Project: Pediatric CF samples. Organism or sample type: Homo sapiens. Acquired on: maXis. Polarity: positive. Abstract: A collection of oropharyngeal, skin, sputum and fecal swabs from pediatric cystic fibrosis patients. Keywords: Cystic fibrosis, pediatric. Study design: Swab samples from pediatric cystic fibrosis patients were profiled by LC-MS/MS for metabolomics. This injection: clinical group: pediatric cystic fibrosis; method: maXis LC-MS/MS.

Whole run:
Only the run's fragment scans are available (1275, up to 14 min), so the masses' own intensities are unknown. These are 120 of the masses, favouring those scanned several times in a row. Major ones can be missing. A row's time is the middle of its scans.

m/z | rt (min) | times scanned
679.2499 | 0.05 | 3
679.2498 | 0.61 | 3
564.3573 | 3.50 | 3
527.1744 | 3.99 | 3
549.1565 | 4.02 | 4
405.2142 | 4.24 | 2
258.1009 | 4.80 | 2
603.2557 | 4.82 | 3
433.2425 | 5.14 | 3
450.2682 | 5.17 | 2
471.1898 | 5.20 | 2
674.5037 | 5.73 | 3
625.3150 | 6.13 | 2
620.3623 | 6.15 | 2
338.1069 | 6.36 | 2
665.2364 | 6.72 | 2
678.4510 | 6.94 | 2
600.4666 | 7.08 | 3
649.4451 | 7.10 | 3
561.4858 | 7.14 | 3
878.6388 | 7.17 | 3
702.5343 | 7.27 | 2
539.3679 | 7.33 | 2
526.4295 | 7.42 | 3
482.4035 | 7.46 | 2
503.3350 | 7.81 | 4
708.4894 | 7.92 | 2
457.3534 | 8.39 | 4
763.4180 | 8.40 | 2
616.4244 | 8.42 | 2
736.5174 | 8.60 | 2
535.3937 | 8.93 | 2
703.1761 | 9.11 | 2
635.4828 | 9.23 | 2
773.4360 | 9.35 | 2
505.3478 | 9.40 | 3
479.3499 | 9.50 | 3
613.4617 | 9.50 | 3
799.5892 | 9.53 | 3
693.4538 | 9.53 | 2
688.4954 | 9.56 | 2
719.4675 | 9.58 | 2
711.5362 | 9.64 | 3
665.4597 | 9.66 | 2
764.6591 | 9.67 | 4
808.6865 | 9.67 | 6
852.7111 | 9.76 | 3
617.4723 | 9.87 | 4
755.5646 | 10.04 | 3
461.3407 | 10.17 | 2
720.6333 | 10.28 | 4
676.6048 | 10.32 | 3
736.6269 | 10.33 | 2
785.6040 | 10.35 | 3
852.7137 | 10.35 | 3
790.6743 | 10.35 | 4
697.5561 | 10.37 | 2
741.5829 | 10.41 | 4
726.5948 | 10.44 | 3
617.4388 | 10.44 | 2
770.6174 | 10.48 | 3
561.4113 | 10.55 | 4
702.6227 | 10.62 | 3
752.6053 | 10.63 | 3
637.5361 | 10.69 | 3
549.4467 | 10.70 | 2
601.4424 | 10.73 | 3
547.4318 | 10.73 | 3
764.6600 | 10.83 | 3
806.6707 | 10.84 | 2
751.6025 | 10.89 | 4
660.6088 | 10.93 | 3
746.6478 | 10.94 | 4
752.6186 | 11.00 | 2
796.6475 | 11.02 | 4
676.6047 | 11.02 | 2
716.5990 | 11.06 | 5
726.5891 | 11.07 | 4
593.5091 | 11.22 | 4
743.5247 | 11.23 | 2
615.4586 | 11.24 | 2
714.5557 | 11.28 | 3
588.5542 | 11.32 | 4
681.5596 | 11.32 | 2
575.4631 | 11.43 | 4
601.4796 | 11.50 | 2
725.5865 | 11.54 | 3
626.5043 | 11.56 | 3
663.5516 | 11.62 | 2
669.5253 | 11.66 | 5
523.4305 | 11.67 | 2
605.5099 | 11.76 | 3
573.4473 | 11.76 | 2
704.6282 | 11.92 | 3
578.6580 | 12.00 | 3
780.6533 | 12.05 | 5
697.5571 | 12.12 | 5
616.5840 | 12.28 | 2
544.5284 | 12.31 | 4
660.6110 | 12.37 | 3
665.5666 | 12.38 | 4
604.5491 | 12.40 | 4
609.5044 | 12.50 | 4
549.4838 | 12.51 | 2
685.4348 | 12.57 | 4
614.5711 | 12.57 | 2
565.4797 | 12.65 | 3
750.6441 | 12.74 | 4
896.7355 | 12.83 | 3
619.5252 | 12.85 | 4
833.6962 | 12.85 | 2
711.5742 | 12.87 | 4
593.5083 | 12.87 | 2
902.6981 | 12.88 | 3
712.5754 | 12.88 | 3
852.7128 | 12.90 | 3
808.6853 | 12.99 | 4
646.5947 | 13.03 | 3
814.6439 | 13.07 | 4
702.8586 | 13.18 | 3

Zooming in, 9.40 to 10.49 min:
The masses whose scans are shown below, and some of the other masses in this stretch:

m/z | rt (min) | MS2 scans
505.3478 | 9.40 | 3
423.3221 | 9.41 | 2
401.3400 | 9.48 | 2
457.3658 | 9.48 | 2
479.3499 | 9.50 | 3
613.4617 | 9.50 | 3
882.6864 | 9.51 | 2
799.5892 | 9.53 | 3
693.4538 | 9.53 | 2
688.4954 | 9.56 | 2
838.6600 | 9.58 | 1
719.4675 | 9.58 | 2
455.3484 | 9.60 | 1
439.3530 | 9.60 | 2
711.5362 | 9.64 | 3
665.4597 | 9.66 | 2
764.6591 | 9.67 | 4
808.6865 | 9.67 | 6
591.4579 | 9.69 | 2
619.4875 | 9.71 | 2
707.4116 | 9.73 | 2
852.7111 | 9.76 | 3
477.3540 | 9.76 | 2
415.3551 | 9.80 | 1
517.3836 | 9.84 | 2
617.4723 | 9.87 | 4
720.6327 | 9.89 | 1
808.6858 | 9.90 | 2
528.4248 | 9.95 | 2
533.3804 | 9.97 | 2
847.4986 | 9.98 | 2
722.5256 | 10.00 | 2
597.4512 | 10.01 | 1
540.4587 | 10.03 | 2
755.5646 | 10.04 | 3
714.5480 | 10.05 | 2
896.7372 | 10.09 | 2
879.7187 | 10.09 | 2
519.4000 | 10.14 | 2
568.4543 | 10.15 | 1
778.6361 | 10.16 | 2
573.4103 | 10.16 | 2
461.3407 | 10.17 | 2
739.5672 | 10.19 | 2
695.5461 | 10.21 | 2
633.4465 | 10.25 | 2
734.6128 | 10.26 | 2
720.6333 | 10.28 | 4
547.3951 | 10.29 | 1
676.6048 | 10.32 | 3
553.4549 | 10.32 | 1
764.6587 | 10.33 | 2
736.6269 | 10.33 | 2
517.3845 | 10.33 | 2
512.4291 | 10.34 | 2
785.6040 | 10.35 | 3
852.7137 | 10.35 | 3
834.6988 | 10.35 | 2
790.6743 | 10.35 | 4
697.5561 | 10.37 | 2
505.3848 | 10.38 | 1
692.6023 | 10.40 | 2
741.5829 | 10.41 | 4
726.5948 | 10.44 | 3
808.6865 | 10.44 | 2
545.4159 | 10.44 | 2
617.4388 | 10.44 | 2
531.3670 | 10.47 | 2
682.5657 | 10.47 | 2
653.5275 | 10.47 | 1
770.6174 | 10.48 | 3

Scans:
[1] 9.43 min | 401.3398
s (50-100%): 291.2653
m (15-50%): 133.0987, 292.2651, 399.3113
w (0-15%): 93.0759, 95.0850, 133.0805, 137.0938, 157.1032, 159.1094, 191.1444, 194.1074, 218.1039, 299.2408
Best ion formula, uncertain: C27H45O2+. Much of the strong signal is not assigned to this ion.

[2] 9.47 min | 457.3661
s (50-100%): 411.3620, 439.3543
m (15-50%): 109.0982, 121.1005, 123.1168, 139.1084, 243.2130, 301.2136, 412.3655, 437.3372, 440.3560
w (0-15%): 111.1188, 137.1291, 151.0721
Ion formula C30H49O3+; adduct and structure open.

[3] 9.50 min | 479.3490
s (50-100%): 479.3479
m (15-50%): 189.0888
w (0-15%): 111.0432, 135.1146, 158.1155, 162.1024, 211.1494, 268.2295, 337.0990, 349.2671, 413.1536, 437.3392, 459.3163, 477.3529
Best ion formula, uncertain: C30H48NaO3+.

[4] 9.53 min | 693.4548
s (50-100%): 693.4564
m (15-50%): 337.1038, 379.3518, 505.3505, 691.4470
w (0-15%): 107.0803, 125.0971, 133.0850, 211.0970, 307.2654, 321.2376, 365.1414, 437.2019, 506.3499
Best ion formula, uncertain: C37H66NaO10+. This ion alone may not settle the call.

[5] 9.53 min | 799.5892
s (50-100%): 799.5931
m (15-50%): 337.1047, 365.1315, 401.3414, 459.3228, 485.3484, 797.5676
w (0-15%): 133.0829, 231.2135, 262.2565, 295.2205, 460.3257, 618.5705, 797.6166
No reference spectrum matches. Formula: undetermined.

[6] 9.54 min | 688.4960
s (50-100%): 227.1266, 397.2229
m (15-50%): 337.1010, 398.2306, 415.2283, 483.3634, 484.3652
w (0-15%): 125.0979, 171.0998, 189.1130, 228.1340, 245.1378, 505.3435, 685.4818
Ion formula C37H70NO10+; adduct and structure open. A better scan would help confirm this.

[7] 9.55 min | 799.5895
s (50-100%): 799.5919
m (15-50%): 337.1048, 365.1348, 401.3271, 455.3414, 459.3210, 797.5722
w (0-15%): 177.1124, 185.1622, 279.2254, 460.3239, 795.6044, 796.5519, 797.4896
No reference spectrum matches. Formula: undetermined.

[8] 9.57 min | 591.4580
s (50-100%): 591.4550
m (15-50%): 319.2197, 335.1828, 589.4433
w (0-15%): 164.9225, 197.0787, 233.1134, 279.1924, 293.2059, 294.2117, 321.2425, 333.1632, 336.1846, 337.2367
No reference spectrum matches. Formula: undetermined.

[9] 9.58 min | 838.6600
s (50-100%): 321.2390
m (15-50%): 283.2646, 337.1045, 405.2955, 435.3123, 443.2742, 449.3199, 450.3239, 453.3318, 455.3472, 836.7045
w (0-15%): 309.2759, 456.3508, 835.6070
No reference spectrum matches. Formula: undetermined.

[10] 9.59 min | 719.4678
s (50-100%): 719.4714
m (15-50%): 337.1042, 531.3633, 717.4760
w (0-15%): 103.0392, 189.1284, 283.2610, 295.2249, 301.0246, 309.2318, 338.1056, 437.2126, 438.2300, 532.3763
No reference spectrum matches. Formula: undetermined. Small ions: 103.0392 C4H7O3+.

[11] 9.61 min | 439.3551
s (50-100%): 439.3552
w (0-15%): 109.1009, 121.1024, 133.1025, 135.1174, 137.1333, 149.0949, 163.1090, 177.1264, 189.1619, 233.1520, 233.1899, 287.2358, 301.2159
Ion formula C30H47O2+; adduct and structure open. Confidence 1.00.
Peak assignments:
  109.1009: C8H13+
  135.1174: C10H15+
  149.0949: C10H13O+
  177.1264: C12H17O+
  233.1520: C15H21O2+
  233.1899: C16H25O+
  287.2358: C20H31O+ (C10H16O lost)
  301.2159: C20H29O2+ (C10H18 lost)
  439.3552: C30H47O2+ (precursor)

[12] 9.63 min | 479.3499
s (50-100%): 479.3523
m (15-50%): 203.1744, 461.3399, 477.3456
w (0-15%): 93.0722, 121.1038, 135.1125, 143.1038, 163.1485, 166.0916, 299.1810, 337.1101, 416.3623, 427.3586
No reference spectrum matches. Formula: undetermined. Mass differences fit H2O to 461.3399. Small ions: 163.1485 C12H19+, 135.1125 C5H15N2O2+.

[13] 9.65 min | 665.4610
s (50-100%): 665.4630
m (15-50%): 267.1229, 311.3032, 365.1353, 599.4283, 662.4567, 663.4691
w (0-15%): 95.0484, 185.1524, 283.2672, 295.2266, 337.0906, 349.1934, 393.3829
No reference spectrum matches. Formula: undetermined.

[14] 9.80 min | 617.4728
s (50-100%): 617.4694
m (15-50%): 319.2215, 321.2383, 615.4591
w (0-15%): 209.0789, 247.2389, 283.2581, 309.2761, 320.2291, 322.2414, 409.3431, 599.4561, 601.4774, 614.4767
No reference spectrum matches. Formula: undetermined.

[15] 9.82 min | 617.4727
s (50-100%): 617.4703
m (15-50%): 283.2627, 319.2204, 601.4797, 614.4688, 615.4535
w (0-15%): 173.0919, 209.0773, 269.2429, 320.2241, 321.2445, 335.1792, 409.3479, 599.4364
Best ion formula, uncertain: C36H66NaO6+. A better scan would help confirm this.

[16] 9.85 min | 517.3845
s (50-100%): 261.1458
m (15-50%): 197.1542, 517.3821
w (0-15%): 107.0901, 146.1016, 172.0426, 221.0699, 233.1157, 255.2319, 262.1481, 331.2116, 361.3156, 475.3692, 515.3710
Ion C30H54NaO5+, likely [M+Na]+ of C30H54O5; structure open. A better scan would help confirm this. Confidence 0.92.
Peak assignments:
  233.1157: C14H17O3+
  255.2319: C16H31O2+
  261.1458: C14H22NaO3+
  517.3821: C30H54NaO5+ (precursor)

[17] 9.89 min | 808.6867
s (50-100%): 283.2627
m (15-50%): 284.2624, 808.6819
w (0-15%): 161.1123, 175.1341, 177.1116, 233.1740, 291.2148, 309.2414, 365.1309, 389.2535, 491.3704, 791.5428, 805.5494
Tentatively CCCCCCCCCCCCCCCC(=O)OCCOCCOCCOCCOCCOCCOCCOCCOCCCCCCCCCCCCC or a related isomer (C45H90O10, [M+NH4]+). A better scan would help confirm this. Confidence 0.51.
Peak assignments:
  233.1740: C12H25O4+
  283.2627: C18H35O2+
  291.2148: C15H31O5+
  309.2414: C19H33O3+
  808.6819: C45H94NO10+ (precursor)

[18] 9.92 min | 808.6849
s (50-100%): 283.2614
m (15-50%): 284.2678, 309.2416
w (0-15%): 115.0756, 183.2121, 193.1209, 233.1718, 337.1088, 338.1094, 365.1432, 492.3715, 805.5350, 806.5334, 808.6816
Tentatively CCCCCCCCCCCCCCCC(=O)OCCOCCOCCOCCOCCOCCOCCOCCOCCCCCCCCCCCCC or a related isomer (C45H90O10, [M+NH4]+). A better scan would help confirm this. Confidence 0.57.
Peak assignments:
  115.0756: C6H11O2+
  193.1209: C12H17O2+
  283.2614: C18H35O2+
  309.2416: C19H33O3+
  808.6816: C45H94NO10+ (precursor)

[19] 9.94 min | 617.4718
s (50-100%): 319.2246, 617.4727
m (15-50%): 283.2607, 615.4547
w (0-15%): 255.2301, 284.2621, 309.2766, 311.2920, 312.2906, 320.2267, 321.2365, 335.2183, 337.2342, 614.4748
Best ion formula, uncertain: C36H66NaO6+. A better scan would help confirm this. Confidence 0.71.
Peak assignments:
  255.2301: C16H31O2+
  311.2920: C20H39O2+
  335.2183: C18H32NaO4+
  337.2342: C18H34NaO4+
  617.4727: C36H66NaO6+ (precursor)

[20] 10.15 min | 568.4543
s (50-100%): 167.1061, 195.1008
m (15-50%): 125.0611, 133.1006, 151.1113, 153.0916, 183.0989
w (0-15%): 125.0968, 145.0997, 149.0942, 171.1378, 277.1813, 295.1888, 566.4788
Ion C33H62NO6+, likely [M+NH4]+ of C33H58O6; structure open. Confidence 0.93.
Peak assignments:
  133.1006: C10H13+
  151.1113: C10H15O+
  167.1061: C10H15O2+
  171.1378: C10H19O2+
  195.1008: C11H15O3+
  277.1813: C20H23N+•
  295.1888: C17H27O4+

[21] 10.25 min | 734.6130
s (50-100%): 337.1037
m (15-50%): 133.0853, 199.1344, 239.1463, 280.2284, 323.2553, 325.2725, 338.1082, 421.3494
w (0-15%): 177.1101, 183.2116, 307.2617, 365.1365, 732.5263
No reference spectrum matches. Formula: undetermined.

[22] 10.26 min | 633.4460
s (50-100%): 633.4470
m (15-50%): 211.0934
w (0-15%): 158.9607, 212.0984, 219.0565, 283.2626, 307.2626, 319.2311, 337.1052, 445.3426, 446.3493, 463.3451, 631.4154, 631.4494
Ion formula C39H62NaO5+; adduct and structure open. This ion alone may not settle the call. Confidence 0.90.
Peak assignments:
  211.0934: C9H16NaO4+
  283.2626: C18H35O2+
  307.2626: C20H35O2+
  445.3426: C30H46NaO+ (C9H16O4 lost)
  446.3493: C30H47NaO+•
  633.4470: C39H62NaO5+ (precursor)

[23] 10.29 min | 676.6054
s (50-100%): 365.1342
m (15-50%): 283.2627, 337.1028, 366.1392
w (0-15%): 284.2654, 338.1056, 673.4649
Best ion formula, uncertain: C39H82NO7+.

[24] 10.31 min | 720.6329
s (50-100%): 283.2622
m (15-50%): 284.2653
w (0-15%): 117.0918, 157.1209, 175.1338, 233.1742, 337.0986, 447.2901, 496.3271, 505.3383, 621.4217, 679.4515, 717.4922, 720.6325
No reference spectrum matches. Formula candidates: C41H86NO8+ 0.32.

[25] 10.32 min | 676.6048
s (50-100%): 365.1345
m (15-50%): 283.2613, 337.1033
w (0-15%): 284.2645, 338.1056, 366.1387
Best ion formula, uncertain: C39H82NO7+.

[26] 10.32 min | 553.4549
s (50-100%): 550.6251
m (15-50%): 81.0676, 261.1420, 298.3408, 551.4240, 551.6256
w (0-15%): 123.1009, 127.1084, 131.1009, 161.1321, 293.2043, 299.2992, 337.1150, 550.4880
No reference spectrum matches. Formula: undetermined. Small ions: 161.1321 C12H17+.

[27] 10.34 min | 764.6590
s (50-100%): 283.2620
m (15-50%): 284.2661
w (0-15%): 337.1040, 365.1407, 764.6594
Tentatively CCCCCCCCCCCCCCCC(=O)OCCOCCOCCOCCOCCOCCOCCOCCCCCCCCCCCCC or a related isomer (C43H86O9, [M+NH4]+). Confidence 0.51.
Peak assignments:
  283.2620: C18H35O2+
  764.6594: C43H90NO9+ (precursor)

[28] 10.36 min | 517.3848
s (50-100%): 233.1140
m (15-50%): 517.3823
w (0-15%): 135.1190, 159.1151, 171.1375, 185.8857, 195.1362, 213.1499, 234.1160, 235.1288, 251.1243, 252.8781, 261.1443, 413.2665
Ion C30H54NaO5+, likely [M+Na]+ of C30H54O5; structure open. A better scan would help confirm this. Confidence 0.82.
Peak assignments:
  171.1375: C10H19O2+
  233.1140: C12H18NaO3+
  235.1288: C12H20NaO3+
  251.1243: C12H20NaO4+
  261.1443: C14H22NaO3+
  517.3823: C30H54NaO5+ (precursor)

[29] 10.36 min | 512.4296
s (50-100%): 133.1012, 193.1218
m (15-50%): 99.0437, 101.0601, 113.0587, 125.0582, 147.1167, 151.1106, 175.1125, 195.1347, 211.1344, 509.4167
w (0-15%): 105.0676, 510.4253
Comes out with scan 28, and the two masses fit one molecule, C30H54O5, as [M+Na]+ there and [M+NH4]+ here. So this ion is probably C30H58NO5+.
Peak assignments:
  99.0437: C5H7O2+
  101.0601: C5H9O2+
  113.0587: C6H9O2+
  133.1012: C10H13+
  147.1167: C11H15+
  151.1106: C10H15O+
  193.1218: C12H17O2+
  211.1344: C15H17N+•

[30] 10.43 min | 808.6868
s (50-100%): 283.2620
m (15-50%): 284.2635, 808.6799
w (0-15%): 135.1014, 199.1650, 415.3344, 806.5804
Best ion formula, uncertain: C45H94NO10+. Confidence 0.59.
Peak assignments:
  283.2620: C18H35O2+
  808.6799: C45H94NO10+ (precursor)
Chance of each structure for C45H90O10 [M+NH4]+:
  CCCCCCCCCCCCCCCC(=O)OCCOCCOCCOCCOCCOCCOCCOCCOCCCCCCCCCCCCC, p=48%
  something else, p=52%

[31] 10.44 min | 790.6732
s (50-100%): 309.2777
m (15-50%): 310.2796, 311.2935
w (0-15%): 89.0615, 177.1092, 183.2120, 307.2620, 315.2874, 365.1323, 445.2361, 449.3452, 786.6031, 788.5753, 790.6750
Best ion formula, uncertain: C45H92NO9+. A better scan would help confirm this. Confidence 0.71.
Peak assignments:
  307.2620: C20H35O2+
  309.2777: C20H37O2+
  311.2935: C20H39O2+
  315.2874: C19H39O3+
  449.3452: C24H49O7+
  790.6750: C45H92NO9+ (precursor)

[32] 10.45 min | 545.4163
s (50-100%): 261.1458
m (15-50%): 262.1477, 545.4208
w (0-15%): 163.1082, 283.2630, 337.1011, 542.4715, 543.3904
Best ion formula, uncertain: C32H58NaO5+. A better scan would help confirm this. Confidence 0.78.
Peak assignments:
  261.1458: C14H22NaO3+
  283.2630: C18H35O2+
  545.4208: C32H58NaO5+ (precursor)

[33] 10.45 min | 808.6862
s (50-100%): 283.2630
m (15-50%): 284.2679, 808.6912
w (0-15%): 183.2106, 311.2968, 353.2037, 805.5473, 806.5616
Tentatively CCCCCCCCCCCCCCCC(=O)OCCOCCOCCOCCOCCOCCOCCOCCOCCCCCCCCCCCCC or a related isomer (C45H90O10, [M+NH4]+). A better scan would help confirm this. Confidence 0.70.
Peak assignments:
  283.2630: C18H35O2+
  808.6912: C45H94NO10+ (precursor)

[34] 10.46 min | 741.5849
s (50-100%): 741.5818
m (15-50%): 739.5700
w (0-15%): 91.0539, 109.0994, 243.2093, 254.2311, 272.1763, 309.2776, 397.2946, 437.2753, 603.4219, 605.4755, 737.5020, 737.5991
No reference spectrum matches. Formula: undetermined. Small ions: 91.0539 C7H7+.

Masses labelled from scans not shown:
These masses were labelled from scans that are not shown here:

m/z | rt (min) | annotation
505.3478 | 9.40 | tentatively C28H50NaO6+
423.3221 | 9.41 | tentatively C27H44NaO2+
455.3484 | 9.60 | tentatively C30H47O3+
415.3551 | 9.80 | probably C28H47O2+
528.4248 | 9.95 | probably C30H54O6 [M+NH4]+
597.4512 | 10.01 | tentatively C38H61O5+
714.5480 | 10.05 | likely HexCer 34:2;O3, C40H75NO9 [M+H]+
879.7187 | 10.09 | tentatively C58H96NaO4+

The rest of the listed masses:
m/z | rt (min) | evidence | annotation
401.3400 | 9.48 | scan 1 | tentatively C27H45O2+ (the spectrum may be mixed)
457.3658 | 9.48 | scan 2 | probably C30H49O3+
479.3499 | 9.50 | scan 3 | tentatively C30H48NaO3+
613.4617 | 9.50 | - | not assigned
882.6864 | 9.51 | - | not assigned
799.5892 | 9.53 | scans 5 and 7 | not assigned
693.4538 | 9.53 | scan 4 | tentatively C37H66NaO10+
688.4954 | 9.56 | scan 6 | probably C37H70NO10+
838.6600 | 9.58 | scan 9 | not assigned
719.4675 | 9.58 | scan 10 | not assigned
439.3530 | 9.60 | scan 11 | C30H47O2+
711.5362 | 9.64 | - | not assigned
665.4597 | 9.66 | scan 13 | not assigned
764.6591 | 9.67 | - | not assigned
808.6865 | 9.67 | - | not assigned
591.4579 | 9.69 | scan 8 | not assigned
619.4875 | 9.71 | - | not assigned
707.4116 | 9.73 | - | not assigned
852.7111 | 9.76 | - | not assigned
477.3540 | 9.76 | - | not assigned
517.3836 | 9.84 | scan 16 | probably C30H54O5 [M+Na]+
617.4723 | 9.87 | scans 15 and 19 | tentatively C36H66NaO6+
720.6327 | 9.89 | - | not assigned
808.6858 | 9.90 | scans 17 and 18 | tentatively CCCCCCCCCCCCCCCC(=O)OCCOCCOCCOCCOCCOCCOCCOCCOCCCCCCCCCCCCC or an isomer, C45H90O10 [M+NH4]+, usually a lab contaminant
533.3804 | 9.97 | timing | probably [M+Na]+ of the molecule that gives 528.4248 (C30H54O6)
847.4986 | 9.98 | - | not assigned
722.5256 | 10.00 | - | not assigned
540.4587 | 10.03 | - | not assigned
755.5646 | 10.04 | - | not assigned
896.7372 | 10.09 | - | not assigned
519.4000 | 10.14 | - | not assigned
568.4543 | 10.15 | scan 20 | probably C33H58O6 [M+NH4]+
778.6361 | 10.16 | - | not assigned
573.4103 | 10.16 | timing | probably [M+Na]+ of the molecule that gives 568.4543 (C33H58O6)
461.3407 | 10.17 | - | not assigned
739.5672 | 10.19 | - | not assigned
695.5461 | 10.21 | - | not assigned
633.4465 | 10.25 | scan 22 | probably C39H62NaO5+
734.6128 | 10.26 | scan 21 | not assigned
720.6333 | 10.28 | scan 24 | not assigned
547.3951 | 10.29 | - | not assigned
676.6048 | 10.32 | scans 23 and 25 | tentatively C39H82NO7+
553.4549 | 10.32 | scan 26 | not assigned
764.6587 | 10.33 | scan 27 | tentatively CCCCCCCCCCCCCCCC(=O)OCCOCCOCCOCCOCCOCCOCCOCCCCCCCCCCCCC or an isomer, C43H86O9 [M+NH4]+, usually a lab contaminant
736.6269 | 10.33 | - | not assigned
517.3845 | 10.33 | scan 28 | probably C30H54O5 [M+Na]+
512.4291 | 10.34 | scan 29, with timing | probably [M+NH4]+ of the molecule that gives 517.3845 (C30H54O5)
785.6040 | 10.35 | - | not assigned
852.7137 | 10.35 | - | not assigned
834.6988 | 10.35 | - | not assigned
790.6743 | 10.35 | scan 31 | tentatively C45H92NO9+
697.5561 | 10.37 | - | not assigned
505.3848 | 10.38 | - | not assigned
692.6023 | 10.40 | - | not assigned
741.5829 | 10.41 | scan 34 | not assigned
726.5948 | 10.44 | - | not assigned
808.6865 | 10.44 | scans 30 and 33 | tentatively CCCCCCCCCCCCCCCC(=O)OCCOCCOCCOCCOCCOCCOCCOCCOCCCCCCCCCCCCC or an isomer, C45H90O10 [M+NH4]+, usually a lab contaminant
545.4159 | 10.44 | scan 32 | tentatively C32H58NaO5+
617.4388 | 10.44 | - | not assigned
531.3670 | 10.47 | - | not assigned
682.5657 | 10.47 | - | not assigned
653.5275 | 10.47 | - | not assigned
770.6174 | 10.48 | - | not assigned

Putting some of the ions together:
- At 9.95 min, 2 masses probably come from one molecule, C30H54O6: 528.4248 [M+NH4]+ and 533.3804 [M+Na]+.
- At 10.15 min, 2 masses probably come from one molecule, C33H58O6: 568.4543 [M+NH4]+ and 573.4103 [M+Na]+.
- At 10.33 min, 2 masses probably come from one molecule, C30H54O5: 517.3845 [M+Na]+ and 512.4291 [M+NH4]+.